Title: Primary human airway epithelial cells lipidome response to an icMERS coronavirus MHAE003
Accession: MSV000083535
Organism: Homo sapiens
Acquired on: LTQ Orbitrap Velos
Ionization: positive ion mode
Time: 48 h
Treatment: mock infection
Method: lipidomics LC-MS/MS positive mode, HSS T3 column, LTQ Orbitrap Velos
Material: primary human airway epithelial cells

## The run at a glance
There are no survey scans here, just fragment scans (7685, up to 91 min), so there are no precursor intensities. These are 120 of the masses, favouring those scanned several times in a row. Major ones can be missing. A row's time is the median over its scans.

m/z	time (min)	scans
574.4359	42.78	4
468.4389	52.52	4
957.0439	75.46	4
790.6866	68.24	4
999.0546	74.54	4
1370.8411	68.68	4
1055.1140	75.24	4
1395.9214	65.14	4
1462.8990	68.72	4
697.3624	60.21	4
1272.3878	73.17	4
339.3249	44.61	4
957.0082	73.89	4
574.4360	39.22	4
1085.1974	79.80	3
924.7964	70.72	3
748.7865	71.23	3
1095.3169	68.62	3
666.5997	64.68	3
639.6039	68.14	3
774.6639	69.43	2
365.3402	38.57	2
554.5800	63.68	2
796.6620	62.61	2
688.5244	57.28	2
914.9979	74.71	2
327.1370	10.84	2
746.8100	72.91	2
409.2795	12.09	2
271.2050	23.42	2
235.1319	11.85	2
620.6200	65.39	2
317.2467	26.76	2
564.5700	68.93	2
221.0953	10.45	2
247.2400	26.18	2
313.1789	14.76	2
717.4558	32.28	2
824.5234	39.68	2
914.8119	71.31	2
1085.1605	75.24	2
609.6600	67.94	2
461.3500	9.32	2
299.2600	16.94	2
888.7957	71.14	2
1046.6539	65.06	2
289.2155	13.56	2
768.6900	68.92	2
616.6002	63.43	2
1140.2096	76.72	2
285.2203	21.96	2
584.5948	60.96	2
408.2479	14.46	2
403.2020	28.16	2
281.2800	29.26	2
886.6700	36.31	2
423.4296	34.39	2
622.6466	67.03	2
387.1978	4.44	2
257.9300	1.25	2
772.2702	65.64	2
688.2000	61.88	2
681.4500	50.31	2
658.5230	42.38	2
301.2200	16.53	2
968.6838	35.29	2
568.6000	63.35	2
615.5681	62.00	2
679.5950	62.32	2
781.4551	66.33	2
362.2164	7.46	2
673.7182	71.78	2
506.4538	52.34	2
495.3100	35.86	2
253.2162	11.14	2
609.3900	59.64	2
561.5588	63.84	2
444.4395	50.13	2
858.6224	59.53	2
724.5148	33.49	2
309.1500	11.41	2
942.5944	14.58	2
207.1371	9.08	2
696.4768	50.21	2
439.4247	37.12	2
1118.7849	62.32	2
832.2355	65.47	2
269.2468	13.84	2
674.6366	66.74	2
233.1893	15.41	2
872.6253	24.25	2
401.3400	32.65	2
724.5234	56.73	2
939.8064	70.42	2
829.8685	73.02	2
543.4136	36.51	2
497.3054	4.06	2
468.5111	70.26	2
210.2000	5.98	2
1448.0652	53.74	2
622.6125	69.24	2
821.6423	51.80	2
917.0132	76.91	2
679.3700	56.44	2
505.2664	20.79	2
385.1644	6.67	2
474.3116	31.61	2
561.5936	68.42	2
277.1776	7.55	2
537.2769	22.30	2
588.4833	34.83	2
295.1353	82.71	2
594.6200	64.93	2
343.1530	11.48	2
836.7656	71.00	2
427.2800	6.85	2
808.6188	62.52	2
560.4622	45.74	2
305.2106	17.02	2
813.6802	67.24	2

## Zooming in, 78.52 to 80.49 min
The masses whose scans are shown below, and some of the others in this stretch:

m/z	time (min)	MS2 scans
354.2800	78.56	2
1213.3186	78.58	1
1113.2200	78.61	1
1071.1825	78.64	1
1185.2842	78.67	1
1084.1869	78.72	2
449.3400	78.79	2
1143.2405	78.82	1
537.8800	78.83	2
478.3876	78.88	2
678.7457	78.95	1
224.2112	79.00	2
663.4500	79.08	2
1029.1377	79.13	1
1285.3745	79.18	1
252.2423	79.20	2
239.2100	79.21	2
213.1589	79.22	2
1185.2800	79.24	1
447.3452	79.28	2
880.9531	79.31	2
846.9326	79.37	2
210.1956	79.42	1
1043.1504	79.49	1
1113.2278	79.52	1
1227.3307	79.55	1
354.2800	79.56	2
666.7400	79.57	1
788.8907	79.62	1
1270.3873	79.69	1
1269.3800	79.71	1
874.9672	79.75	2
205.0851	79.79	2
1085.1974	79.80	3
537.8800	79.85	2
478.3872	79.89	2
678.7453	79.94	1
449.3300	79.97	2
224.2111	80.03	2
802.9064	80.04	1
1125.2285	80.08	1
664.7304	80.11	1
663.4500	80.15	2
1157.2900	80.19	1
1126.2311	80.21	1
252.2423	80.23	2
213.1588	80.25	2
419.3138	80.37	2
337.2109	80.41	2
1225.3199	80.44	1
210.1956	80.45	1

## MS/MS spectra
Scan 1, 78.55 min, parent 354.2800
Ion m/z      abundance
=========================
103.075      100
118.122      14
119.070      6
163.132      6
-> Fragments with one fitting formula: 163.132 C8H19O3+, 119.070 C5H11O3+, 118.122 C6H16NO+.

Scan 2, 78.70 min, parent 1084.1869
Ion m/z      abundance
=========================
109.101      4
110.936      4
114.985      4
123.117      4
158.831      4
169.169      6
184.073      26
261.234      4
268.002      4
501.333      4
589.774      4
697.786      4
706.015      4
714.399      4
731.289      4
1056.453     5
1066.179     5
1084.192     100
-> Losses from the precursor: H2O to 1066.179. Fragments with one fitting formula: 169.169 C10H21N2+, 123.117 C9H15+, 109.101 C8H13+.

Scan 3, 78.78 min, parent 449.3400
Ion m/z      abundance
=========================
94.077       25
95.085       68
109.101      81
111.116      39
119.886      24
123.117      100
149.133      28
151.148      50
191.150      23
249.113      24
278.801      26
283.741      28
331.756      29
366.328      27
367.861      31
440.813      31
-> Fragments with one fitting formula: 151.148 C11H19+, 149.133 C11H17+, 123.117 C9H15+, 111.116 C8H15+, 109.101 C8H13+, 95.085 C7H11+. Ranked ion formulas (unconfirmed): C31H45O2+ 0.42.

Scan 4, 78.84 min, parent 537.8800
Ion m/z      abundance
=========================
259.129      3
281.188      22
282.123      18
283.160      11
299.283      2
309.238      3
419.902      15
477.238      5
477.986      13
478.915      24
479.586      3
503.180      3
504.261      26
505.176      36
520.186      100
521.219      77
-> Reads as inorganic or metal-containing ion. A better scan would help confirm this. Estimated probability 0.78.

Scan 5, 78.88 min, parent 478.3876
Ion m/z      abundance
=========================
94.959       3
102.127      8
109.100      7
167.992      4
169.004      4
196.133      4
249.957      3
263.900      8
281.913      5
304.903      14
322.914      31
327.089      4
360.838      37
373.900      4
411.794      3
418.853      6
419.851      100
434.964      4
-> Fragments with one fitting formula: 109.100 C8H13+, 102.127 C6H16N+.

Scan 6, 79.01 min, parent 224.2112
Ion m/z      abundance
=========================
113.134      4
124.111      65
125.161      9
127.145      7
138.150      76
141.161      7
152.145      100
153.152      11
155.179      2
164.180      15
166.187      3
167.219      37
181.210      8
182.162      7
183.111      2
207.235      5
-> Composition C13H26N3+; not identified further. A better scan would help confirm this. Much of the strong signal is not assigned to this ion.

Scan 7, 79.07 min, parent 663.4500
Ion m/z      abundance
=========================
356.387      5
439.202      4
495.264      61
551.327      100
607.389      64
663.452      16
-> [M+H]+ of C42H63O4P, probably Tris(2,4-di-tert-butylphenyl)phosphate, CC(C)(C)c1ccc(OP(=O)(Oc2ccc(C(C)(C)C)cc2C(C)(C)C)Oc2ccc(C(C)(C)C)cc2C(C)(C)C)c(C(C)(C)C)c1. Estimated probability 0.79. Likely class: Organic phosphoric acids and derivatives.
Structure candidates for C42H63O4P [M+H]+, most likely first: Tris(2,4-di-tert-butylphenyl)phosphate, CC(C)(C)c1ccc(OP(=O)(Oc2ccc(C(C)(C)C)cc2C(C)(C)C)Oc2ccc(C(C)(C)C)cc2C(C)(C)C)c(C(C)(C)C)c1 (79%) | tris(3,5-ditert-butylphenyl) phosphate, CC(C)(C)c1cc(OP(=O)(Oc2cc(C(C)(C)C)cc(C(C)(C)C)c2)Oc2cc(C(C)(C)C)cc(C(C)(C)C)c2)cc(C(C)(C)C)c1 (4%) | something else (17%)
Peaks: 663.452: precursor | 607.389: C38H56O4P+ (loss of C4H8) | 551.327: C34H48O4P+ | 495.264: C30H40O4P+

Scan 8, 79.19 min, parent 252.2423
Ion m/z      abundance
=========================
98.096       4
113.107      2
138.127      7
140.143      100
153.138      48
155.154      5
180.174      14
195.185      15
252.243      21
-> Likely formula C15H29N3 ([M+H]+, ion C15H30N3+). Estimated probability 0.98.
Peaks: 252.243: precursor | 195.185: C12H23N2+ (loss of C3H7N) | 180.174: C12H22N+ (loss of C3H8N2) | 155.154: C9H19N2+ (loss of C6H11N) | 153.138: C9H17N2+ (loss of C6H13N) | 140.143: C9H18N+ | 138.127: C9H16N+

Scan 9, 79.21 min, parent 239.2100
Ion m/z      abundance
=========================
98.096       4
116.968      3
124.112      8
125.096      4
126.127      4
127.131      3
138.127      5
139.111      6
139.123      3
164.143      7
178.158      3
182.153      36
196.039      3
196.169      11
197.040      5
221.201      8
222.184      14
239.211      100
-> Likely formula C14H26N2O ([M+H]+, ion C14H27N2O+). Estimated probability 0.71.
Peaks: 239.211: precursor | 222.184: C14H24NO+ (loss of NH3) | 221.201: C14H25N2+ (loss of H2O) | 196.169: C12H22NO+ (loss of C2H5N) | 182.153: C11H20NO+ (loss of C3H7N) | 178.158: C12H20N+ (loss of C2H7NO) | 164.143: C11H18N+ (loss of C3H9NO) | 139.123: C8H15N2+ | 139.111: C9H15O+ | 138.127: C9H16N+ | 126.127: C8H16N+ | 125.096: C8H13O+ | 124.112: C8H14N+ | 98.096: C6H12N+

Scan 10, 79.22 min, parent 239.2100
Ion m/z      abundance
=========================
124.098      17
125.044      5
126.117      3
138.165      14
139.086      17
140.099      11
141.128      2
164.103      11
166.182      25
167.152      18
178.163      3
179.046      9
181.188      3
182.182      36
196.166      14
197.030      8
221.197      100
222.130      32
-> Composition C14H27N2O+; not identified further. A better scan would help confirm this. Much of the strong signal is not assigned to this ion.

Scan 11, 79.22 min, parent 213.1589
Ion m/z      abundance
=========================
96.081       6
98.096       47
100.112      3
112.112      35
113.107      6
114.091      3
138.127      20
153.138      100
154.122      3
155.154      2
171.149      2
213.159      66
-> Likely formula C11H20N2O2 ([M+H]+, ion C11H21N2O2+). Estimated probability 0.90.
Peaks: 213.159: precursor | 153.138: C9H17N2+ (loss of C2H4O2) | 138.127: C9H16N+ (loss of C2H5NO2) | 113.107: C6H13N2+ | 112.112: C7H14N+ | 98.096: C6H12N+ | 96.081: C6H10N+

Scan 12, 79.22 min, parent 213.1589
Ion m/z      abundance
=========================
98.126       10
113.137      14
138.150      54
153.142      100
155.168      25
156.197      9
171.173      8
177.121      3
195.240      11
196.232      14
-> Tentative composition C11H21N2O2+. Much of the strong signal is not assigned to this ion.

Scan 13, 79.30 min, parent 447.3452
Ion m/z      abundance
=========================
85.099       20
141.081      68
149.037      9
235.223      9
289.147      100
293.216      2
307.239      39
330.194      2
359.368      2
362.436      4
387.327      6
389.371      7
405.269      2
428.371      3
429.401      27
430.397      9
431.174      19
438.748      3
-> Tentative composition C28H47O4+. Much of the strong signal is not assigned to this ion.

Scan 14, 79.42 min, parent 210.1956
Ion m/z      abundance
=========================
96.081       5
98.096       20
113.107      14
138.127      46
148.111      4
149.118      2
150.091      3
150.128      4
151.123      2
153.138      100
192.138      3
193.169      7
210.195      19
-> Likely formula C12H23N3 ([M+H]+, ion C12H24N3+). Estimated probability 0.85.
Peaks: 210.195: precursor | 193.169: C12H21N2+ (loss of NH3) | 153.138: C9H17N2+ (loss of C3H7N) | 138.127: C9H16N+ (loss of C3H8N2) | 113.107: C6H13N2+ (loss of C6H11N) | 98.096: C6H12N+ | 96.081: C6H10N+

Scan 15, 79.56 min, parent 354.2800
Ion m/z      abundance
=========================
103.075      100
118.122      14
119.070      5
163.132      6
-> Fragments with one fitting formula: 163.132 C8H19O3+, 119.070 C5H11O3+, 118.122 C6H16NO+.

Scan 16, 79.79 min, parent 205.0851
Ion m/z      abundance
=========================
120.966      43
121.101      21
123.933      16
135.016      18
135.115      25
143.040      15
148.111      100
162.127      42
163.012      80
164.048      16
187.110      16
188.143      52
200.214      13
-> Fragments with one fitting formula: 121.101 C9H13+.

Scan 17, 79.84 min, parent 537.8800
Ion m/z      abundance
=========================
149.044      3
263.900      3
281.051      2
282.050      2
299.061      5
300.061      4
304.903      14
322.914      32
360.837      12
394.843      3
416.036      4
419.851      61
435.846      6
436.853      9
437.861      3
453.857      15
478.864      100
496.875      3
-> Reads as inorganic or metal-containing ion. Estimated probability 0.80.

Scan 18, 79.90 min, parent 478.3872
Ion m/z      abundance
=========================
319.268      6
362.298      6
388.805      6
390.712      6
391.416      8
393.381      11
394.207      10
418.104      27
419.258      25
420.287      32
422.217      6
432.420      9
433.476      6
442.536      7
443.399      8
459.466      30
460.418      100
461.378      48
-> Tentative composition C29H52NO4+. Much of the strong signal is not assigned to this ion.

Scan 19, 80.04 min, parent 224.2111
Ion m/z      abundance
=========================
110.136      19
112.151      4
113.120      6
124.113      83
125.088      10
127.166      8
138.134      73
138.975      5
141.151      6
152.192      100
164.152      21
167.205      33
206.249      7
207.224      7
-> Composition C13H26N3+; not identified further. A better scan would help confirm this. Much of the strong signal is not assigned to this ion.

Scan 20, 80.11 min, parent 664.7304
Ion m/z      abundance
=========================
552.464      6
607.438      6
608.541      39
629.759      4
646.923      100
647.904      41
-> Reads as inorganic or metal-containing ion. Estimated probability 0.80.

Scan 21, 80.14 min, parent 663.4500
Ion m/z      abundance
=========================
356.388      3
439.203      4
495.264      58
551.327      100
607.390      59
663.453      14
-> [M+H]+ of C42H63O4P, probably Tris(2,4-di-tert-butylphenyl)phosphate, CC(C)(C)c1ccc(OP(=O)(Oc2ccc(C(C)(C)C)cc2C(C)(C)C)Oc2ccc(C(C)(C)C)cc2C(C)(C)C)c(C(C)(C)C)c1. Estimated probability 0.80. Likely class: Organic phosphoric acids and derivatives.
Structure candidates for C42H63O4P [M+H]+, most likely first: Tris(2,4-di-tert-butylphenyl)phosphate, CC(C)(C)c1ccc(OP(=O)(Oc2ccc(C(C)(C)C)cc2C(C)(C)C)Oc2ccc(C(C)(C)C)cc2C(C)(C)C)c(C(C)(C)C)c1 (80%) | tris(3,5-ditert-butylphenyl) phosphate, CC(C)(C)c1cc(OP(=O)(Oc2cc(C(C)(C)C)cc(C(C)(C)C)c2)Oc2cc(C(C)(C)C)cc(C(C)(C)C)c2)cc(C(C)(C)C)c1 (4%) | something else (16%)
Peaks: 663.453: precursor | 607.390: C38H56O4P+ (loss of C4H8) | 551.327: C34H48O4P+ | 495.264: C30H40O4P+

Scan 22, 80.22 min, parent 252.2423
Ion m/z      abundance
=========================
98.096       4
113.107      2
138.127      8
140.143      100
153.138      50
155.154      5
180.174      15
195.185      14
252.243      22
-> Likely formula C15H29N3 ([M+H]+, ion C15H30N3+). Estimated probability 0.98.
Peaks: 252.243: precursor | 195.185: C12H23N2+ (loss of C3H7N) | 180.174: C12H22N+ (loss of C3H8N2) | 155.154: C9H19N2+ (loss of C6H11N) | 153.138: C9H17N2+ (loss of C6H13N) | 140.143: C9H18N+ | 138.127: C9H16N+ | 98.096: C6H12N+

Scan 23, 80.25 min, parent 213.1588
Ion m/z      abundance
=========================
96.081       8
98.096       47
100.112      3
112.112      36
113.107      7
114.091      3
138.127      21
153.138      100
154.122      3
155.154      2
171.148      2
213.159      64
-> Likely formula C11H20N2O2 ([M+H]+, ion C11H21N2O2+). Estimated probability 0.90.
Peaks: 213.159: precursor | 153.138: C9H17N2+ (loss of C2H4O2) | 138.127: C9H16N+ (loss of C2H5NO2) | 113.107: C6H13N2+ | 112.112: C7H14N+ | 98.096: C6H12N+ | 96.081: C6H10N+

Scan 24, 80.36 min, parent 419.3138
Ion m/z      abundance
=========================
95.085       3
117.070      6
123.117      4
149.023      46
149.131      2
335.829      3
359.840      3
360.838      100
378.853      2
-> Likely formula C26H42O4 ([M+H]+, ion C26H43O4+). Much of the strong signal is not assigned to this ion.

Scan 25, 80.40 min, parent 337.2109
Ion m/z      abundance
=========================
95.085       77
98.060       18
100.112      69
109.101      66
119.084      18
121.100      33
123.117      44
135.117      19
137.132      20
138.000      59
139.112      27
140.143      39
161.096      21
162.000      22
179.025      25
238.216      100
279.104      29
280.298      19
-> Fragments with one fitting formula: 140.143 C9H18N+, 139.112 C9H15O+, 137.132 C10H17+, 135.117 C10H15+, 123.117 C9H15+, 121.100 C9H13+, 109.101 C8H13+, 100.112 C6H14N+, 98.060 C5H8NO+, 95.085 C7H11+. Ranked ion formulas (unconfirmed): C18H29N2O4+ 0.24.

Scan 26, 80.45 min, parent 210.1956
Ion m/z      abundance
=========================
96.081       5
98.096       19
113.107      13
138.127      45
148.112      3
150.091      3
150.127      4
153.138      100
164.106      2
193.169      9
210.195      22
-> Likely formula C12H23N3 ([M+H]+, ion C12H24N3+). Estimated probability 0.85.
Peaks: 210.195: precursor | 193.169: C12H21N2+ (loss of NH3) | 153.138: C9H17N2+ (loss of C3H7N) | 150.127: C10H16N+ (loss of C2H8N2) | 138.127: C9H16N+ (loss of C3H8N2) | 113.107: C6H13N2+ (loss of C6H11N) | 98.096: C6H12N+ | 96.081: C6H10N+

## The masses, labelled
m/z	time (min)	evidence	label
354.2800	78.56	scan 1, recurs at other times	no label (perhaps background, or a peak's tail)
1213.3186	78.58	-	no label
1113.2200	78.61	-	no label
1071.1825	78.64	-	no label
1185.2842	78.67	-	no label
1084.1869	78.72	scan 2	no label
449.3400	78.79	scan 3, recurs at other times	no label (perhaps background, or a peak's tail)
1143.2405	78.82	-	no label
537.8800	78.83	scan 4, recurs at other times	probably an inorganic or metal-containing ion (perhaps background, or a peak's tail)
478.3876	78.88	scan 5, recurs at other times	no label (perhaps background, or a peak's tail)
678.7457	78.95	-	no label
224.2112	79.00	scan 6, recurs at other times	probably C13H26N3+ (the spectrum may be mixed) (perhaps background, or a peak's tail)
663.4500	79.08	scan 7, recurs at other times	likely Tris(2,4-di-tert-butylphenyl)phosphate, C42H63O4P [M+H]+, usually a lab contaminant (perhaps background, or a peak's tail)
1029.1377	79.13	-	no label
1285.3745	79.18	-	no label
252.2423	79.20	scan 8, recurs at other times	probably C15H29N3 [M+H]+ (perhaps background, or a peak's tail)
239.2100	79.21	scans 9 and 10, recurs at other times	probably C14H26N2O [M+H]+ (perhaps background, or a peak's tail)
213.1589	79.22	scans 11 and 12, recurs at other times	probably C11H20N2O2 [M+H]+ (perhaps background, or a peak's tail)
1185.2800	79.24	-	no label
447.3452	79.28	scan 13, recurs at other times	tentatively C28H47O4+ (the spectrum may be mixed) (perhaps background, or a peak's tail)
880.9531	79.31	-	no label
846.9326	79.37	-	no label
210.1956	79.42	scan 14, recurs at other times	probably C12H23N3 [M+H]+ (perhaps background, or a peak's tail)
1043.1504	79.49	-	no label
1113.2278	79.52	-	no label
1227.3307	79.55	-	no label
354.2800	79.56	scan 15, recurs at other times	no label (perhaps background, or a peak's tail)
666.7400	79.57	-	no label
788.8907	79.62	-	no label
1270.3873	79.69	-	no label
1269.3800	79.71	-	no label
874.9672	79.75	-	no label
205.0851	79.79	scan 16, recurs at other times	no label (perhaps background, or a peak's tail)
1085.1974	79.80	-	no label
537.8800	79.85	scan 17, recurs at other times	probably an inorganic or metal-containing ion (perhaps background, or a peak's tail)
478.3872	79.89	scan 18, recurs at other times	tentatively C29H52NO4+ (the spectrum may be mixed) (perhaps background, or a peak's tail)
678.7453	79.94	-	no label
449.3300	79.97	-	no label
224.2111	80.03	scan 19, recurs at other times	probably C13H26N3+ (the spectrum may be mixed) (perhaps background, or a peak's tail)
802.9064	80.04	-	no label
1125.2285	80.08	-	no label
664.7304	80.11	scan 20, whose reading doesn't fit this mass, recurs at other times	no label (perhaps background, or a peak's tail)
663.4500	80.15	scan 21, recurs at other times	likely Tris(2,4-di-tert-butylphenyl)phosphate, C42H63O4P [M+H]+, usually a lab contaminant (perhaps background, or a peak's tail)
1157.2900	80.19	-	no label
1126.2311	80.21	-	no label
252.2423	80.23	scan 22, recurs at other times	probably C15H29N3 [M+H]+ (perhaps background, or a peak's tail)
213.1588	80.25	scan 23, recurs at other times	probably C11H20N2O2 [M+H]+ (perhaps background, or a peak's tail)
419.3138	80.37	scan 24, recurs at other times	probably C26H42O4 [M+H]+ (the spectrum may be mixed) (perhaps background, or a peak's tail)
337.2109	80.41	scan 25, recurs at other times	no label (perhaps background, or a peak's tail)
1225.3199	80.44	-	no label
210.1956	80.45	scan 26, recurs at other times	probably C12H23N3 [M+H]+ (perhaps background, or a peak's tail)